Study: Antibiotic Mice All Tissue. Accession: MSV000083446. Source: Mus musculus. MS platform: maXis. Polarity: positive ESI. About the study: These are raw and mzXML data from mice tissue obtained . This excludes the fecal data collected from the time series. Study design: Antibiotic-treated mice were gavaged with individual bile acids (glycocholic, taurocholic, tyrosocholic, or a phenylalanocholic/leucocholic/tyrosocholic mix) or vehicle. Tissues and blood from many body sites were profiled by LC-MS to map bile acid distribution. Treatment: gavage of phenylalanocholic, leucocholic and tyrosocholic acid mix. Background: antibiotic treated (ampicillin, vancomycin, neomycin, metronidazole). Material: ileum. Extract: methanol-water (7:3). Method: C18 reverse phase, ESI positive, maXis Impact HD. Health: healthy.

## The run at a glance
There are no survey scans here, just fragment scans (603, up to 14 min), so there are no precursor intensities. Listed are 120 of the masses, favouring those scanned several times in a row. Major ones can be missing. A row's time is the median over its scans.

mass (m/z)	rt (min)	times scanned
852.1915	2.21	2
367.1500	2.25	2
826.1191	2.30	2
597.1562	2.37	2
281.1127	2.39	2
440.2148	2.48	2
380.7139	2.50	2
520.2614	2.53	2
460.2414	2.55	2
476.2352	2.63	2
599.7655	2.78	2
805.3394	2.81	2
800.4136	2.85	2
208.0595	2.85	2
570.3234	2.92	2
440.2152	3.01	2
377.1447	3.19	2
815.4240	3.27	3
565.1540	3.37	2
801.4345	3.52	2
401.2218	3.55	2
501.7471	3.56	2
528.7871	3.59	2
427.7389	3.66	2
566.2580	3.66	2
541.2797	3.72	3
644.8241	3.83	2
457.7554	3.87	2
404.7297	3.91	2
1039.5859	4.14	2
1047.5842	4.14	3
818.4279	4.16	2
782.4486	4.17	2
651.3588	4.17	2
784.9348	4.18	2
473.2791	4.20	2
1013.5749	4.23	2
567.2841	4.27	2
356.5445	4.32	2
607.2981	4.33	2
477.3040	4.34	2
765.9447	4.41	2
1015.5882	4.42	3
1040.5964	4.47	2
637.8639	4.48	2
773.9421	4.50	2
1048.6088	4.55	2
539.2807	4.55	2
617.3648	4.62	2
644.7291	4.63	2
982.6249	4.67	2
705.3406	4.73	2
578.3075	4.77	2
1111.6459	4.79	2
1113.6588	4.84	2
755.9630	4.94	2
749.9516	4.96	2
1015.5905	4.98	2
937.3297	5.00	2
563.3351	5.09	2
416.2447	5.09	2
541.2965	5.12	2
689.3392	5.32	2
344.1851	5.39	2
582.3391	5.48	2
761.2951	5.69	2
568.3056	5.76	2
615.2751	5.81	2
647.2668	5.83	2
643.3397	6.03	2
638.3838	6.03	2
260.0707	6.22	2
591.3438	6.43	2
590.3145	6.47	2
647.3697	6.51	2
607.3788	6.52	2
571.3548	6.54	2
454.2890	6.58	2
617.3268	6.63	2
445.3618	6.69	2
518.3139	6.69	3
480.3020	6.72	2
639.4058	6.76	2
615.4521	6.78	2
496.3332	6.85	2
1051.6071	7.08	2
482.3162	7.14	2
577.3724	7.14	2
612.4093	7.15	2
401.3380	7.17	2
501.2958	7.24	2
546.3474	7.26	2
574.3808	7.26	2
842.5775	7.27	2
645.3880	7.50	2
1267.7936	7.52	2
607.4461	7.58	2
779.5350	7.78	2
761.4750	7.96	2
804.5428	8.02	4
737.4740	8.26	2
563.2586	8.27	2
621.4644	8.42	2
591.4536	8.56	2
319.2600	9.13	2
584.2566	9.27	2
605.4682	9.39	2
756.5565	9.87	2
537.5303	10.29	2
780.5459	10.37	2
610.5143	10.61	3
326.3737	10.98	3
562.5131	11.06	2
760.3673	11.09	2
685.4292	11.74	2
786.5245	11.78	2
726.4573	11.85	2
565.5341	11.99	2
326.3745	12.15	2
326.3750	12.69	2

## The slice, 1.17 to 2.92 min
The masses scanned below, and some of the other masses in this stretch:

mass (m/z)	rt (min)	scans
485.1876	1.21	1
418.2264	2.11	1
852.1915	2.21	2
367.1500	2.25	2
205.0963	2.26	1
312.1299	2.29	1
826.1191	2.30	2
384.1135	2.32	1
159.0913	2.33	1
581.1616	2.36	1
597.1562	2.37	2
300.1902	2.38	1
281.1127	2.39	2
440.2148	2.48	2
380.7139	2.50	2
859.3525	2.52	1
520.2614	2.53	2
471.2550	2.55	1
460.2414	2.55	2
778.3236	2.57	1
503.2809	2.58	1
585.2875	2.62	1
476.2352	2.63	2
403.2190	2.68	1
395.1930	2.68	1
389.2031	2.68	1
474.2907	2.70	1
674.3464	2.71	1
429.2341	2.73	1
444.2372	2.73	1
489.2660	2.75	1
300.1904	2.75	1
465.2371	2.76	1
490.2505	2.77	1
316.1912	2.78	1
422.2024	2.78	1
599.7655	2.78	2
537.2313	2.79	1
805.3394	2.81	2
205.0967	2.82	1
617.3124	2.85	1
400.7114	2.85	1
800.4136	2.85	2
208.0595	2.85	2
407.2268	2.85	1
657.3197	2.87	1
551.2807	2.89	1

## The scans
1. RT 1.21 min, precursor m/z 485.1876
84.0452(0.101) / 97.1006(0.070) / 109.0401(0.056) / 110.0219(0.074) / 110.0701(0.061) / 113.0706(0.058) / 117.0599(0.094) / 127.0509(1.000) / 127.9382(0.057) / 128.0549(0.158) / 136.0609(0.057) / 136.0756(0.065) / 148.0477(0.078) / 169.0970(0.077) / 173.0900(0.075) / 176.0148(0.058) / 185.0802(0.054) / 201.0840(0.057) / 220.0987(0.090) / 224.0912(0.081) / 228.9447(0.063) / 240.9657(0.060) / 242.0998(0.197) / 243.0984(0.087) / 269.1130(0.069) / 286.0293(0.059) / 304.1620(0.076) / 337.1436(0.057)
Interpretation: Tentative composition C20H29N4O10+. This scan alone may not settle the call.
Assigned peaks: 286.0293 C9H8N3O8+ | 269.1130 C12H17N2O5+ | 243.0984 C10H15N2O5+ | 224.0912 C11H14NO4+ | 185.0802 C9H13O4+ | 169.0970 C8H13N2O2+ | 136.0756 C8H10NO+ | 136.0609 C4H10NO4+ | 127.0509 C5H7N2O2+ | 113.0706 C5H9N2O+ | 110.0701 C5H8N3+ | 109.0401 C5H5N2O+ | 97.1006 C7H13+ | 84.0452 C4H6NO+

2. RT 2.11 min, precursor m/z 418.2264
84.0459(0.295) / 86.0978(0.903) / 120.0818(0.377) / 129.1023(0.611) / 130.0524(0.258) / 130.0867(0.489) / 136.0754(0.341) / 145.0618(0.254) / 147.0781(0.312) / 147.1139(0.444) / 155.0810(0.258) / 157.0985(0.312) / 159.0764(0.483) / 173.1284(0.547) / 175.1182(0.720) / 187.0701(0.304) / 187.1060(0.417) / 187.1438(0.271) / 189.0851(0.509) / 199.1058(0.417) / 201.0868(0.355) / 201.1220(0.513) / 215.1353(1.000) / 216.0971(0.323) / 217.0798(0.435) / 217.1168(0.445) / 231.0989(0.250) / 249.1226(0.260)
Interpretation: Fragments with one fitting formula: 130.0867 C6H12NO2+.

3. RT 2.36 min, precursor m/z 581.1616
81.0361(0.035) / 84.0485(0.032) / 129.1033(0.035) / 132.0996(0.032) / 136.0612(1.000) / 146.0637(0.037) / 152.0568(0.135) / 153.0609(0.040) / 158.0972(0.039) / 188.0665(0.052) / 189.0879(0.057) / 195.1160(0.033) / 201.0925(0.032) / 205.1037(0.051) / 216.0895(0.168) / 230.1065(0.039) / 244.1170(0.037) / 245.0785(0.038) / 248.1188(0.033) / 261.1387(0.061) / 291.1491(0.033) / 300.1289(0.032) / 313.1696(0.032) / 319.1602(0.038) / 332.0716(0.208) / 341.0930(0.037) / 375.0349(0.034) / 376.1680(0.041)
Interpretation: Likely formula C20H25N10O9P ([M+H]+, ion C20H26N10O9P+). Class: Purine nucleotides.
Chance of each structure for C20H25N10O9P [M+H]+: Nc1nc2c(ncn2C2CC(O)C(COP(=O)(O)OC3CC(n4cnc5c(N)ncnc54)OC3CO)O2)c(=O)[nH]1 (0.23) | Nc1nc2c(ncn2C2CC(OP(=O)(O)OCC3OC(n4cnc5c(N)ncnc54)CC3O)C(CO)O2)c(=O)[nH]1 (0.15) | Nc1nc2c(ncn2C2OC(CO)CC2OP(=O)(O)OCC2OC(n3cnc4c(N)ncnc43)CC2O)c(=O)[nH]1 (0.05) | Nc1nc2c(ncn2C2OC(COP(=O)(O)OC3CC(n4cnc5c(N)ncnc54)OC3CO)CC2O)c(=O)[nH]1 (0.04) | Nc1nc2c(ncn2C2CC(O)C(COP(=O)(O)OCC3OC(n4cnc5c(N)ncnc54)CC3O)O2)c(=O)[nH]1 (0.04) | other (0.49)

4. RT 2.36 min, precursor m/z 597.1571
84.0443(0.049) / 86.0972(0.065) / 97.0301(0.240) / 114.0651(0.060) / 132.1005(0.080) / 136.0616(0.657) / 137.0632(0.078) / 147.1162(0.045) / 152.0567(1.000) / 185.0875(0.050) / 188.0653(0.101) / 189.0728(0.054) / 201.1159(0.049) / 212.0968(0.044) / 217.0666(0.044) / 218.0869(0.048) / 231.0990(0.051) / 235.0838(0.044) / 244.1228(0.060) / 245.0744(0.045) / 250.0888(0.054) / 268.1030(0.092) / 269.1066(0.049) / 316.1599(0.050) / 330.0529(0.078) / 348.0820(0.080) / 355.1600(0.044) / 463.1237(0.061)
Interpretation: Tentative composition C20H26N10O10P+. Class: Purine nucleotides.
Assigned peaks: 218.0869 C6H12N5O4+ | 188.0653 C6H10N3O4+ | 152.0567 C5H6N5O+ | 147.1162 C11H15+ | 136.0616 C5H6N5+ | 114.0651 C4H8N3O+ | 86.0972 C5H12N+ | 84.0443 C4H6NO+
Chance of each structure for C20H25N10O10P [M+H]+: Nc1ncc2ncn(C3OC(COP(=O)(O)C4C(O)C(CO)OC4n4cnc5c(=O)[nH]c(N)nc54)C(O)C3O)c2n1 (0.13) | Nc1ncnc2c1ncn2C1OC(COP(=O)(O)OC2C(CO)OC(n3cnc4c(N)ncnc43)C2O)C(O)C1O (0.10) | Nc1ncnc2c1ncn2C1OC(COP(=O)(O)OC2C(O)C(CO)OC2n2cnc3c(N)ncnc32)C(O)C1O (0.04) | Nc1nc2c(ncn2C2OC(CO)C(O)C2OP(=O)(O)OCC2OC(n3cnc4c(N)ncnc43)CC2O)c(=O)[nH]1 (0.04) | Nc1nc2c(ncn2C2OC(CO)CC2OP(=O)(O)COC2OC(n3cnc4c(N)ncnc43)C(O)C2O)c(=O)[nH]1 (0.04) | other (0.65)

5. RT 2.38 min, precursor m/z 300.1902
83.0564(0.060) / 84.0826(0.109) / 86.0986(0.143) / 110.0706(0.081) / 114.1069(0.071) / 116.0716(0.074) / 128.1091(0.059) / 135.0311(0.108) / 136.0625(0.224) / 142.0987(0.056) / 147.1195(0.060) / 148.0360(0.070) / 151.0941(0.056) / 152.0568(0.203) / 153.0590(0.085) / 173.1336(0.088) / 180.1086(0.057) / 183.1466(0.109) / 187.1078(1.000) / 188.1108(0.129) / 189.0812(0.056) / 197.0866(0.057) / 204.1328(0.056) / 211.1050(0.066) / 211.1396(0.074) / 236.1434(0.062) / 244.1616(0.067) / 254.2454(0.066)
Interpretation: Tentative composition C14H26N3O4+.
Assigned peaks: 204.1328 C8H18N3O3+ (loss of C6H8O) | 187.1078 C8H15N2O3+ | 152.0568 C7H8N2O2+• | 148.0360 C3H6N3O4+ | 136.0625 C7H8N2O+• | 135.0311 C7H5NO2+• | 116.0716 C5H10NO2+ | 110.0706 C5H8N3+
Chance of each structure for C14H25N3O4 [M+H]+: Ile-Pro-Ala, CCC(C)C(N)C(=O)N1CCCC1C(=O)NC(C)C(=O)O (0.20) | Leu-Pro-Ala, CC(C)CC(N)C(=O)N1CCCC1C(=O)NC(C)C(=O)O (0.04) | other (0.76)

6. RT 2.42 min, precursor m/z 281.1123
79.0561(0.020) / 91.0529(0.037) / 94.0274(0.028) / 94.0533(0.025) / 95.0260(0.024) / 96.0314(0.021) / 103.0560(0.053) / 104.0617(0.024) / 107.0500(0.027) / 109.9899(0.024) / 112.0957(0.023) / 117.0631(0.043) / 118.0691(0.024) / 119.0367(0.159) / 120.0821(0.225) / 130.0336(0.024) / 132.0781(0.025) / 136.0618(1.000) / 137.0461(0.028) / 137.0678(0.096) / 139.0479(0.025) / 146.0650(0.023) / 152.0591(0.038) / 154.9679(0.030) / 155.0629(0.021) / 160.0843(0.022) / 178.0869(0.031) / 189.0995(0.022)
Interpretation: [M+H]+ of C13H16N2O5; a weak lead is Asp-Phe, NC(CC(=O)O)C(=O)NC(Cc1ccccc1)C(=O)O or something close to it. This scan alone may not settle the call.
Assigned peaks: 136.0618 C7H8N2O+• | 119.0367 C7H5NO+•

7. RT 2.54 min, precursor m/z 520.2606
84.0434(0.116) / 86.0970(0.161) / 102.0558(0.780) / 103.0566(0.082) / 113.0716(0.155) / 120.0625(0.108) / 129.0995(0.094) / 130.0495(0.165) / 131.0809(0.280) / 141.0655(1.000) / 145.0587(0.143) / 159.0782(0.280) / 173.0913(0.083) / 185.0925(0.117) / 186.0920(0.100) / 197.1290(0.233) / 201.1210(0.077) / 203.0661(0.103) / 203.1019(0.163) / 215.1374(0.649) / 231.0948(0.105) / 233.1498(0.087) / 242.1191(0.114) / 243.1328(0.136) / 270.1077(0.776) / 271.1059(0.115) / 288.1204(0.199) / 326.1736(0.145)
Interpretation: Likely formula C21H37N5O10 ([M+H]+, ion C21H38N5O10+).
Assigned peaks: 270.1077 C11H16N3O5+ | 243.1328 C11H19N2O4+ | 233.1498 C10H21N2O4+ | 203.1019 C8H15N2O4+ | 203.0661 C7H11N2O5+ | 197.1290 C10H17N2O2+ | 186.0920 C12H12NO+ | 185.0925 C8H13N2O3+ | 173.0913 C7H13N2O3+ | 159.0782 C9H9N3+• | 141.0655 C6H9N2O2+ | 131.0809 C5H11N2O2+ | 130.0495 C5H8NO3+ | 113.0716 C5H9N2O+ | 102.0558 C4H8NO2+ | 86.0970 C5H12N+ | 84.0434 C4H6NO+

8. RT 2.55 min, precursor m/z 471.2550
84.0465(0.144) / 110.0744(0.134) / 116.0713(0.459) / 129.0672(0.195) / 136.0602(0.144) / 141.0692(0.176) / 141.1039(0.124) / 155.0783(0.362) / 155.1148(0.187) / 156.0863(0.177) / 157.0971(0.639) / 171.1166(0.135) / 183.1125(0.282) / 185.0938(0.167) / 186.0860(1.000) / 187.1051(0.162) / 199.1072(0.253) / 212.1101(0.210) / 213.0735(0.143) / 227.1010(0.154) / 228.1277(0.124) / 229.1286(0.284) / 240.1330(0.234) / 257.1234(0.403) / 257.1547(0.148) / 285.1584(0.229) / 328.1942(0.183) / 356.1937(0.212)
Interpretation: Fragments with one fitting formula: 171.1166 C13H15+, 141.0692 C11H9+, 116.0713 C5H10NO2+.

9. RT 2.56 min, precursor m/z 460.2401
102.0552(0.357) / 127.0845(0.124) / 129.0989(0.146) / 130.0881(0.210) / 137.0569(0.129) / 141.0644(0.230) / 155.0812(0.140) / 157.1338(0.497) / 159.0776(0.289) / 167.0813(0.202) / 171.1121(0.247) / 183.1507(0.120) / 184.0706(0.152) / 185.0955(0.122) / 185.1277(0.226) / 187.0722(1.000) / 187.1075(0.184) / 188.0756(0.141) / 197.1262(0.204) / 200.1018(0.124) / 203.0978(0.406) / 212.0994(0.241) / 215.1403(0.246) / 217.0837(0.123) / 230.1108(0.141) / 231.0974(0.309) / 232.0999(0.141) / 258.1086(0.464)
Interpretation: Likely formula C19H33N5O8 ([M+H]+, ion C19H34N5O8+). This scan alone may not settle the call.
Assigned peaks: 258.1086 C10H16N3O5+ | 231.0974 C9H15N2O5+ | 217.0837 C11H11N3O2+• | 215.1403 C13H17N3+• | 200.1018 C8H14N3O3+ | 197.1262 C8H15N5O+• | 187.1075 C8H15N2O3+ | 187.0722 C7H11N2O4+ | 185.1277 C9H17N2O2+ | 185.0955 C13H13O+ | 184.0706 C7H10N3O3+ | 171.1121 C8H15N2O2+ | 167.0813 C8H11N2O2+ | 159.0776 C9H9N3+• | 157.1338 C8H17N2O+ | 155.0812 C7H11N2O2+ | 137.0569 C6H7N3O+• | 102.0552 C4H8NO2+

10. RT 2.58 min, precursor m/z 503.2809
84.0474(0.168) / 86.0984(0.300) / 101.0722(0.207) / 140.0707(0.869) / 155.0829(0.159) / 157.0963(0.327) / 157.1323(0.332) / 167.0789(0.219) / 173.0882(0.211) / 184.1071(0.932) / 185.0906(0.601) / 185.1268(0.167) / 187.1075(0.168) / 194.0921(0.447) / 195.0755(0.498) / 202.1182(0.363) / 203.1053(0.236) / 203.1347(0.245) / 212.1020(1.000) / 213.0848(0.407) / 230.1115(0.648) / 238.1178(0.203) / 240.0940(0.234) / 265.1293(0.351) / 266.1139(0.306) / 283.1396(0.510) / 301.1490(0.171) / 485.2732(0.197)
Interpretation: Likely formula C21H38N6O8 ([M+H]+, ion C21H39N6O8+). Class: Carboxylic acids and derivatives.
Assigned peaks: 485.2732 C21H37N6O7+ (loss of H2O) | 301.1490 C12H21N4O5+ | 266.1139 C12H16N3O4+ | 240.0940 C5H14N5O6+ | 238.1178 C11H16N3O3+ | 212.1020 C9H14N3O3+ | 203.1053 C13H15O2+ | 202.1182 C8H16N3O3+ | 195.0755 C9H11N2O3+ | 194.0921 C9H12N3O2+ | 187.1075 C8H15N2O3+ | 185.0906 C8H13N2O3+ | 184.1071 C8H14N3O2+ | 157.1323 C8H17N2O+ | 157.0963 C7H13N2O2+ | 140.0707 C7H10NO2+
Chance of each structure for C21H38N6O8 [M+H]+: CC(C)CC(NC(=O)C(C)NC(=O)C(NC(=O)C(N)CCC(N)=O)C(C)O)C(=O)NC(C)C(=O)O (in silico) (0.13) | other (0.87)

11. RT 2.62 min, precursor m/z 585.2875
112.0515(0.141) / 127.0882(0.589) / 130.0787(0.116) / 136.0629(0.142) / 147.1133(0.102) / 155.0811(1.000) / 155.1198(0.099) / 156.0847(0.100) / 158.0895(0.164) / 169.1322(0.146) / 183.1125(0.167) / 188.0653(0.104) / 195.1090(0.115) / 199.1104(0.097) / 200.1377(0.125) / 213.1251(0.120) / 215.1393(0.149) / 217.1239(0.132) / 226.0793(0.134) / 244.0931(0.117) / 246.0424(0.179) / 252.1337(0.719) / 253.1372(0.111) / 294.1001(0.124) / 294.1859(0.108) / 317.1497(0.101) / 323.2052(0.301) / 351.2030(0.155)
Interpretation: Tentative composition C25H41N6O10+. This scan alone may not settle the call.
Assigned peaks: 294.1859 C20H24NO+ | 252.1337 C12H18N3O3+ | 244.0931 C9H14N3O5+ | 215.1393 C10H19N2O3+ | 213.1251 C13H15N3+• | 199.1104 C14H15O+ | 195.1090 C5H15N4O4+ | 188.0653 C6H10N3O4+ | 183.1125 C9H15N2O2+ | 169.1322 C9H17N2O+ | 155.0811 C7H11N2O2+ | 147.1133 C6H15N2O2+ | 136.0629 C7H8N2O+• | 130.0787 C10H10+•
Chance of each structure for C25H40N6O10 [M+H]+: CC(C)C(NC(=O)C1CCCN1C(=O)C1CCCN1C(=O)CN)C(=O)NC(CO)C(=O)NC(CCC(=O)O)C(=O)O (in silico) (0.12) | other (0.88)

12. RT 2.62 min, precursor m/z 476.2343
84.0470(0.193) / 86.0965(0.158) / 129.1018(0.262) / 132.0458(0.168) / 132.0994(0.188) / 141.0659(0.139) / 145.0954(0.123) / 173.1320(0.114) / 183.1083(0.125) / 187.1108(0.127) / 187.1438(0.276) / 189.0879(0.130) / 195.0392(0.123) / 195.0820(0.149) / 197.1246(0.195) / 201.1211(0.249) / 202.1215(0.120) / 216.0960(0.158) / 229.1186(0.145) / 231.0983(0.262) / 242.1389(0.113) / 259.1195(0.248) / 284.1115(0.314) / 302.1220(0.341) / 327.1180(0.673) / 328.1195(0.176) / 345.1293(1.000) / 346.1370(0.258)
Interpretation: Tentative composition C19H34N5O9+. This spectrum alone may not be enough to confirm it.
Assigned peaks: 345.1293 C14H21N2O8+ | 327.1180 C14H19N2O7+ | 302.1220 C13H20NO7+ | 284.1115 C13H18NO6+ | 259.1195 C13H15N4O2+ | 231.0983 C9H15N2O5+ | 229.1186 C10H17N2O4+ | 216.0960 C8H14N3O4+ | 197.1246 C5H17N4O4+ | 195.0392 C8H7N2O4+ | 189.0879 C7H13N2O4+ | 187.1438 C9H19N2O2+ | 187.1108 C13H15O+ | 183.1083 C4H15N4O4+ | 173.1320 C13H17+ | 141.0659 C6H9N2O2+ | 129.1018 C6H13N2O+ | 86.0965 C5H12N+

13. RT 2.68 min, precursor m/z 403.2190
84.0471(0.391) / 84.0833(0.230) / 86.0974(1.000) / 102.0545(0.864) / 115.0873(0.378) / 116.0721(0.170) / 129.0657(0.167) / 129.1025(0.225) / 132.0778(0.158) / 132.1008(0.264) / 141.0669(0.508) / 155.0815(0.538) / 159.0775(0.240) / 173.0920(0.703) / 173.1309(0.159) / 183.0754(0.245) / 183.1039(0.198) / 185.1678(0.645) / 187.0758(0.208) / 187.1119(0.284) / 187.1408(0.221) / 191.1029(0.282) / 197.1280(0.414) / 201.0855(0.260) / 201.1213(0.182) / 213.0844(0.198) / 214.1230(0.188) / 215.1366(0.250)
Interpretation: Tentative composition C17H31N4O7+. This spectrum alone may not be enough to confirm it.
Assigned peaks: 214.1230 C14H16NO+ | 201.0855 C8H13N2O4+ | 197.1280 C10H17N2O2+ | 191.1029 C7H15N2O4+ | 187.1119 C13H15O+ | 187.0758 C12H11O2+ | 183.1039 C13H13N+• | 183.0754 C8H11N2O3+ | 173.1309 C13H17+ | 173.0920 C7H13N2O3+ | 159.0775 C9H9N3+• | 155.0815 C7H11N2O2+ | 132.1008 C6H14NO2+ | 129.1025 C6H13N2O+ | 129.0657 C5H9N2O2+ | 115.0873 C5H11N2O+ | 102.0545 C4H8NO2+ | 86.0974 C5H12N+

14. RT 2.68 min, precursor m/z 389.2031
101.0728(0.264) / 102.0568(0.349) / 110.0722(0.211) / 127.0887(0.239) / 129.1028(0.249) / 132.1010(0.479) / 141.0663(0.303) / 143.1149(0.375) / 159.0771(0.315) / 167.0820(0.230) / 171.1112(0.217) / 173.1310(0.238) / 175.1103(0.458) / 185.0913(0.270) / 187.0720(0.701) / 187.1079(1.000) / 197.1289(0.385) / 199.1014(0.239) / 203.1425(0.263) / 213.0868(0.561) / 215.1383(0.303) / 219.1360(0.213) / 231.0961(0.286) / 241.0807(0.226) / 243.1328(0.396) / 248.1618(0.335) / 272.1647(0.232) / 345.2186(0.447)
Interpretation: Fragments with one fitting formula: 129.1028 C6H13N2O+.

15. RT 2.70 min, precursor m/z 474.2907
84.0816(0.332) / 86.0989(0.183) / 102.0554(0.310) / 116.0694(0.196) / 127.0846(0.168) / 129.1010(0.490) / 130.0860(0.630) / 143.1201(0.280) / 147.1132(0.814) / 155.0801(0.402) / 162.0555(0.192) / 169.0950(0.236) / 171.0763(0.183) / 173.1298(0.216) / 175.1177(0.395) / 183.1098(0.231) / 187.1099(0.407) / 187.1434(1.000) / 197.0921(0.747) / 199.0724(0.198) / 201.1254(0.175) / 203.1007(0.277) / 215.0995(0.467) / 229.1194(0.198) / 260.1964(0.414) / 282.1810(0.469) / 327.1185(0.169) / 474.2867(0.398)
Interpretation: Tentative composition C21H40N5O7+. This spectrum alone may not be enough to confirm it.
Assigned peaks: 474.2867 C21H40N5O7+ precursor | 282.1810 C14H24N3O3+ | 260.1964 C12H26N3O3+ | 229.1194 C10H17N2O4+ | 215.0995 C4H15N4O6+ | 199.0724 C8H11N2O4+ | 197.0921 C9H13N2O3+ | 187.1434 C9H19N2O2+ | 183.1098 C7H13N5O+• | 175.1177 C6H15N4O2+ | 171.0763 C7H11N2O3+ | 169.0950 C6H11N5O+• | 162.0555 C9H8NO2+ | 147.1132 C6H15N2O2+ | 130.0860 C6H12NO2+ | 116.0694 C5H10NO2+ | 102.0554 C4H8NO2+ | 84.0816 C5H10N+

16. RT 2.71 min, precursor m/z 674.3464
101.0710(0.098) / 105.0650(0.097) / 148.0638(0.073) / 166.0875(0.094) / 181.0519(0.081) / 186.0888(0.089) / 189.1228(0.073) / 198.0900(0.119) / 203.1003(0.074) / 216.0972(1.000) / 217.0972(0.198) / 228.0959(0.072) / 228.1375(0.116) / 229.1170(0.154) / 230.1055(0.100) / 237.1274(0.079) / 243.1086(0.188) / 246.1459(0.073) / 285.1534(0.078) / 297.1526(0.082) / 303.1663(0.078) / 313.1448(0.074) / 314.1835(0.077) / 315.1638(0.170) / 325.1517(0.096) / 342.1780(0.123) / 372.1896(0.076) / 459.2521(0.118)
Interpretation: Fragments with one fitting formula: 105.0650 C3H9N2O2+, 101.0710 C4H9N2O+.

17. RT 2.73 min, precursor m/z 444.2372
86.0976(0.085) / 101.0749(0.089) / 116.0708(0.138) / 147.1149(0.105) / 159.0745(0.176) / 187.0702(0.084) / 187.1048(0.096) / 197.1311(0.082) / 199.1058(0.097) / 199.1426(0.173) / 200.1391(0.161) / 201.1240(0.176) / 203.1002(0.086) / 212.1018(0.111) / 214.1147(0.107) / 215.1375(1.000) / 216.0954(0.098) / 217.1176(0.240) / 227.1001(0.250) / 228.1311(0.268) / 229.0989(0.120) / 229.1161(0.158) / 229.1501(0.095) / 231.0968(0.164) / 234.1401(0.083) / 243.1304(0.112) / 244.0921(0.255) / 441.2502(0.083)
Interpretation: Fragments with one fitting formula: 116.0708 C5H10NO2+.

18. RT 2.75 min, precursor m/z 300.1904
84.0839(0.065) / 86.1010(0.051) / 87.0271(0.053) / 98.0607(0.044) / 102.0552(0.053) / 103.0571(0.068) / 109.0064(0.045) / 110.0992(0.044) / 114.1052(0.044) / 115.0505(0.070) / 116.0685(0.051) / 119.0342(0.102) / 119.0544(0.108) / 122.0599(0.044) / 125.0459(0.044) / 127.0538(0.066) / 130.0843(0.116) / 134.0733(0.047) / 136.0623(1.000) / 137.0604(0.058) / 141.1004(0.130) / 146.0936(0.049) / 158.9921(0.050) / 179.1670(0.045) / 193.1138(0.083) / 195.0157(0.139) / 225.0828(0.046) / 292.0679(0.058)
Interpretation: Fragments with one fitting formula: 102.0552 C4H8NO2+.

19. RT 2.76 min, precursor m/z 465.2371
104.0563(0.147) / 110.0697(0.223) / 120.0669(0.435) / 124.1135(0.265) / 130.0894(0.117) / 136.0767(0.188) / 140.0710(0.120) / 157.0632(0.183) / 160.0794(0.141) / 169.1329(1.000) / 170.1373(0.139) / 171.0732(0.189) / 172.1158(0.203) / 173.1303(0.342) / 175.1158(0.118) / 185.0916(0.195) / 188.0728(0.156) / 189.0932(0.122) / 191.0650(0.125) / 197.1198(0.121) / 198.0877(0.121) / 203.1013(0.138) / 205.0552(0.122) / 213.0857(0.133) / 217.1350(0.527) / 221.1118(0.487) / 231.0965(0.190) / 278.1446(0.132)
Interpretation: Fragments with one fitting formula: 140.0710 C7H10NO2+.

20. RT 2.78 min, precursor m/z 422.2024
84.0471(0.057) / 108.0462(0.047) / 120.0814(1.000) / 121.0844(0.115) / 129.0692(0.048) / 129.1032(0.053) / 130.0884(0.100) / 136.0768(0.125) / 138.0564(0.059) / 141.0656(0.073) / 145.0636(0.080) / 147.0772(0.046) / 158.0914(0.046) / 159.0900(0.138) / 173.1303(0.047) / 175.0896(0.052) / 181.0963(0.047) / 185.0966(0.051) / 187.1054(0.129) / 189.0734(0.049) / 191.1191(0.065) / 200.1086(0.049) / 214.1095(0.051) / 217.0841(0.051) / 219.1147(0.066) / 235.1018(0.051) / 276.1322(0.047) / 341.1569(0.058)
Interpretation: Fragments with one fitting formula: 129.1032 C6H13N2O+, 120.0814 C8H10N+. Possible markers: 120.0814 (phenylalanine immonium).

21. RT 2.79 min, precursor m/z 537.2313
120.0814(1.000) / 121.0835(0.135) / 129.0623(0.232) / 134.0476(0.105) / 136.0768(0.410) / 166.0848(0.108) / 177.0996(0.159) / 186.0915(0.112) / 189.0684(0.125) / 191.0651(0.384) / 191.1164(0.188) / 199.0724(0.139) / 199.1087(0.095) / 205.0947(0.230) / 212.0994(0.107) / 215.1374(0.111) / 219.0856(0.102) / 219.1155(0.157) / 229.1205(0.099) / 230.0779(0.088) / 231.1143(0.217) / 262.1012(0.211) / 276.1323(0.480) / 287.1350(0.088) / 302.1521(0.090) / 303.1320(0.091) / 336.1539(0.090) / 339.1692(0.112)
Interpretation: Fragments with one fitting formula: 120.0814 C8H10N+. Possible markers: 120.0814 (phenylalanine immonium).

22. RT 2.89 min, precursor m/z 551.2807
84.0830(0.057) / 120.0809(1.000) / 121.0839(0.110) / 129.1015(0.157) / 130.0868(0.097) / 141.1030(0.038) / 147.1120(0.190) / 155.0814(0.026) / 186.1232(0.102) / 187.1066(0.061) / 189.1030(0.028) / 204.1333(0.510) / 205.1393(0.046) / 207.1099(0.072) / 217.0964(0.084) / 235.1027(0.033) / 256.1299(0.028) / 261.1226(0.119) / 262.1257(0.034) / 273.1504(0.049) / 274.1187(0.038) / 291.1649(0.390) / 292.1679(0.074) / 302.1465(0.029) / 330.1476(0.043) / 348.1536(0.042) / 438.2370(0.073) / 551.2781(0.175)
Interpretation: Likely formula C25H38N6O8 ([M+H]+, ion C25H39N6O8+). Class: Polypeptides.
Assigned peaks: 551.2781 C25H39N6O8+ precursor | 348.1536 C17H22N3O5+ | 330.1476 C22H20NO2+ | 291.1649 C11H23N4O5+ | 273.1504 C6H21N6O6+ | 261.1226 C14H17N2O3+ | 217.0964 C12H13N2O2+ | 204.1333 C8H18N3O3+ | 187.1066 C8H15N2O3+ | 186.1232 C8H16N3O2+ | 147.1120 C6H15N2O2+ | 130.0868 C6H12NO2+ | 129.1015 C6H13N2O+ | 120.0809 C8H10N+
Chance of each structure for C25H38N6O8 [M+H]+: CC(=O)NC(C)C(=O)NC(Cc1ccccc1)C(=O)NC(CO)C(=O)NCC(=O)NC(CCCCN)C(=O)O (in silico) (0.23) | other (0.77)

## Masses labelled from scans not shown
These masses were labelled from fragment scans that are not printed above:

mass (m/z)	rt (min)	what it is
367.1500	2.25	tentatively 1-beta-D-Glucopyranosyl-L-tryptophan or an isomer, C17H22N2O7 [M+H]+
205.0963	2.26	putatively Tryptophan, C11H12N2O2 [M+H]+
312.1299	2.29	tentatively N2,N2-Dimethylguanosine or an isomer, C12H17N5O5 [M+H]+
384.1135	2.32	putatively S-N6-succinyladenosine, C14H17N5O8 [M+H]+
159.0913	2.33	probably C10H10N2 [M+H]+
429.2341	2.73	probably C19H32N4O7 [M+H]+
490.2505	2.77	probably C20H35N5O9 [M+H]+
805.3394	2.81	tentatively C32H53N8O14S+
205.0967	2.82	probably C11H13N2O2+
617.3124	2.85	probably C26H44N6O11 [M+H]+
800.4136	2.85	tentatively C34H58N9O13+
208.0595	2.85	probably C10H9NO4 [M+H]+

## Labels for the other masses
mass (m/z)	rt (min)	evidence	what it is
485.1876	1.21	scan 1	tentatively C20H29N4O10+
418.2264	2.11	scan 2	unlabelled
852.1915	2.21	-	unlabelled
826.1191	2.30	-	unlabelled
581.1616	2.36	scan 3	probably C20H25N10O9P [M+H]+
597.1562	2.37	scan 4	tentatively C20H26N10O10P+
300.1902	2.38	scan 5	tentatively C14H26N3O4+
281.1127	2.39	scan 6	tentatively Asp-Phe or an isomer, C13H16N2O5 [M+H]+
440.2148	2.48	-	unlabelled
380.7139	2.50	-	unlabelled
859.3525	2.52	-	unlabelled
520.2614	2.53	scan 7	probably C21H37N5O10 [M+H]+
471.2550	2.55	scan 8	unlabelled
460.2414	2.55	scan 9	probably C19H33N5O8 [M+H]+
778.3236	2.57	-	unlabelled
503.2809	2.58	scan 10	probably C21H38N6O8 [M+H]+
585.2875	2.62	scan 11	tentatively C25H41N6O10+
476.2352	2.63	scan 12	tentatively C19H34N5O9+
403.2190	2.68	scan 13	tentatively C17H31N4O7+
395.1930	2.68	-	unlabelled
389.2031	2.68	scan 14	unlabelled
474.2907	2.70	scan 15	tentatively C21H40N5O7+
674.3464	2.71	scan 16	unlabelled
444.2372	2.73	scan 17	unlabelled
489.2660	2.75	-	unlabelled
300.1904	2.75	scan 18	unlabelled
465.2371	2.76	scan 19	unlabelled
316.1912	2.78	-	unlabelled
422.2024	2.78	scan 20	unlabelled
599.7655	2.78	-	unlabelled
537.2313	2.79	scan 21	unlabelled
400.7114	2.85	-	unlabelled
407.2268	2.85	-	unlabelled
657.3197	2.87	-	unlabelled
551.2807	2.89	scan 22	probably C25H38N6O8 [M+H]+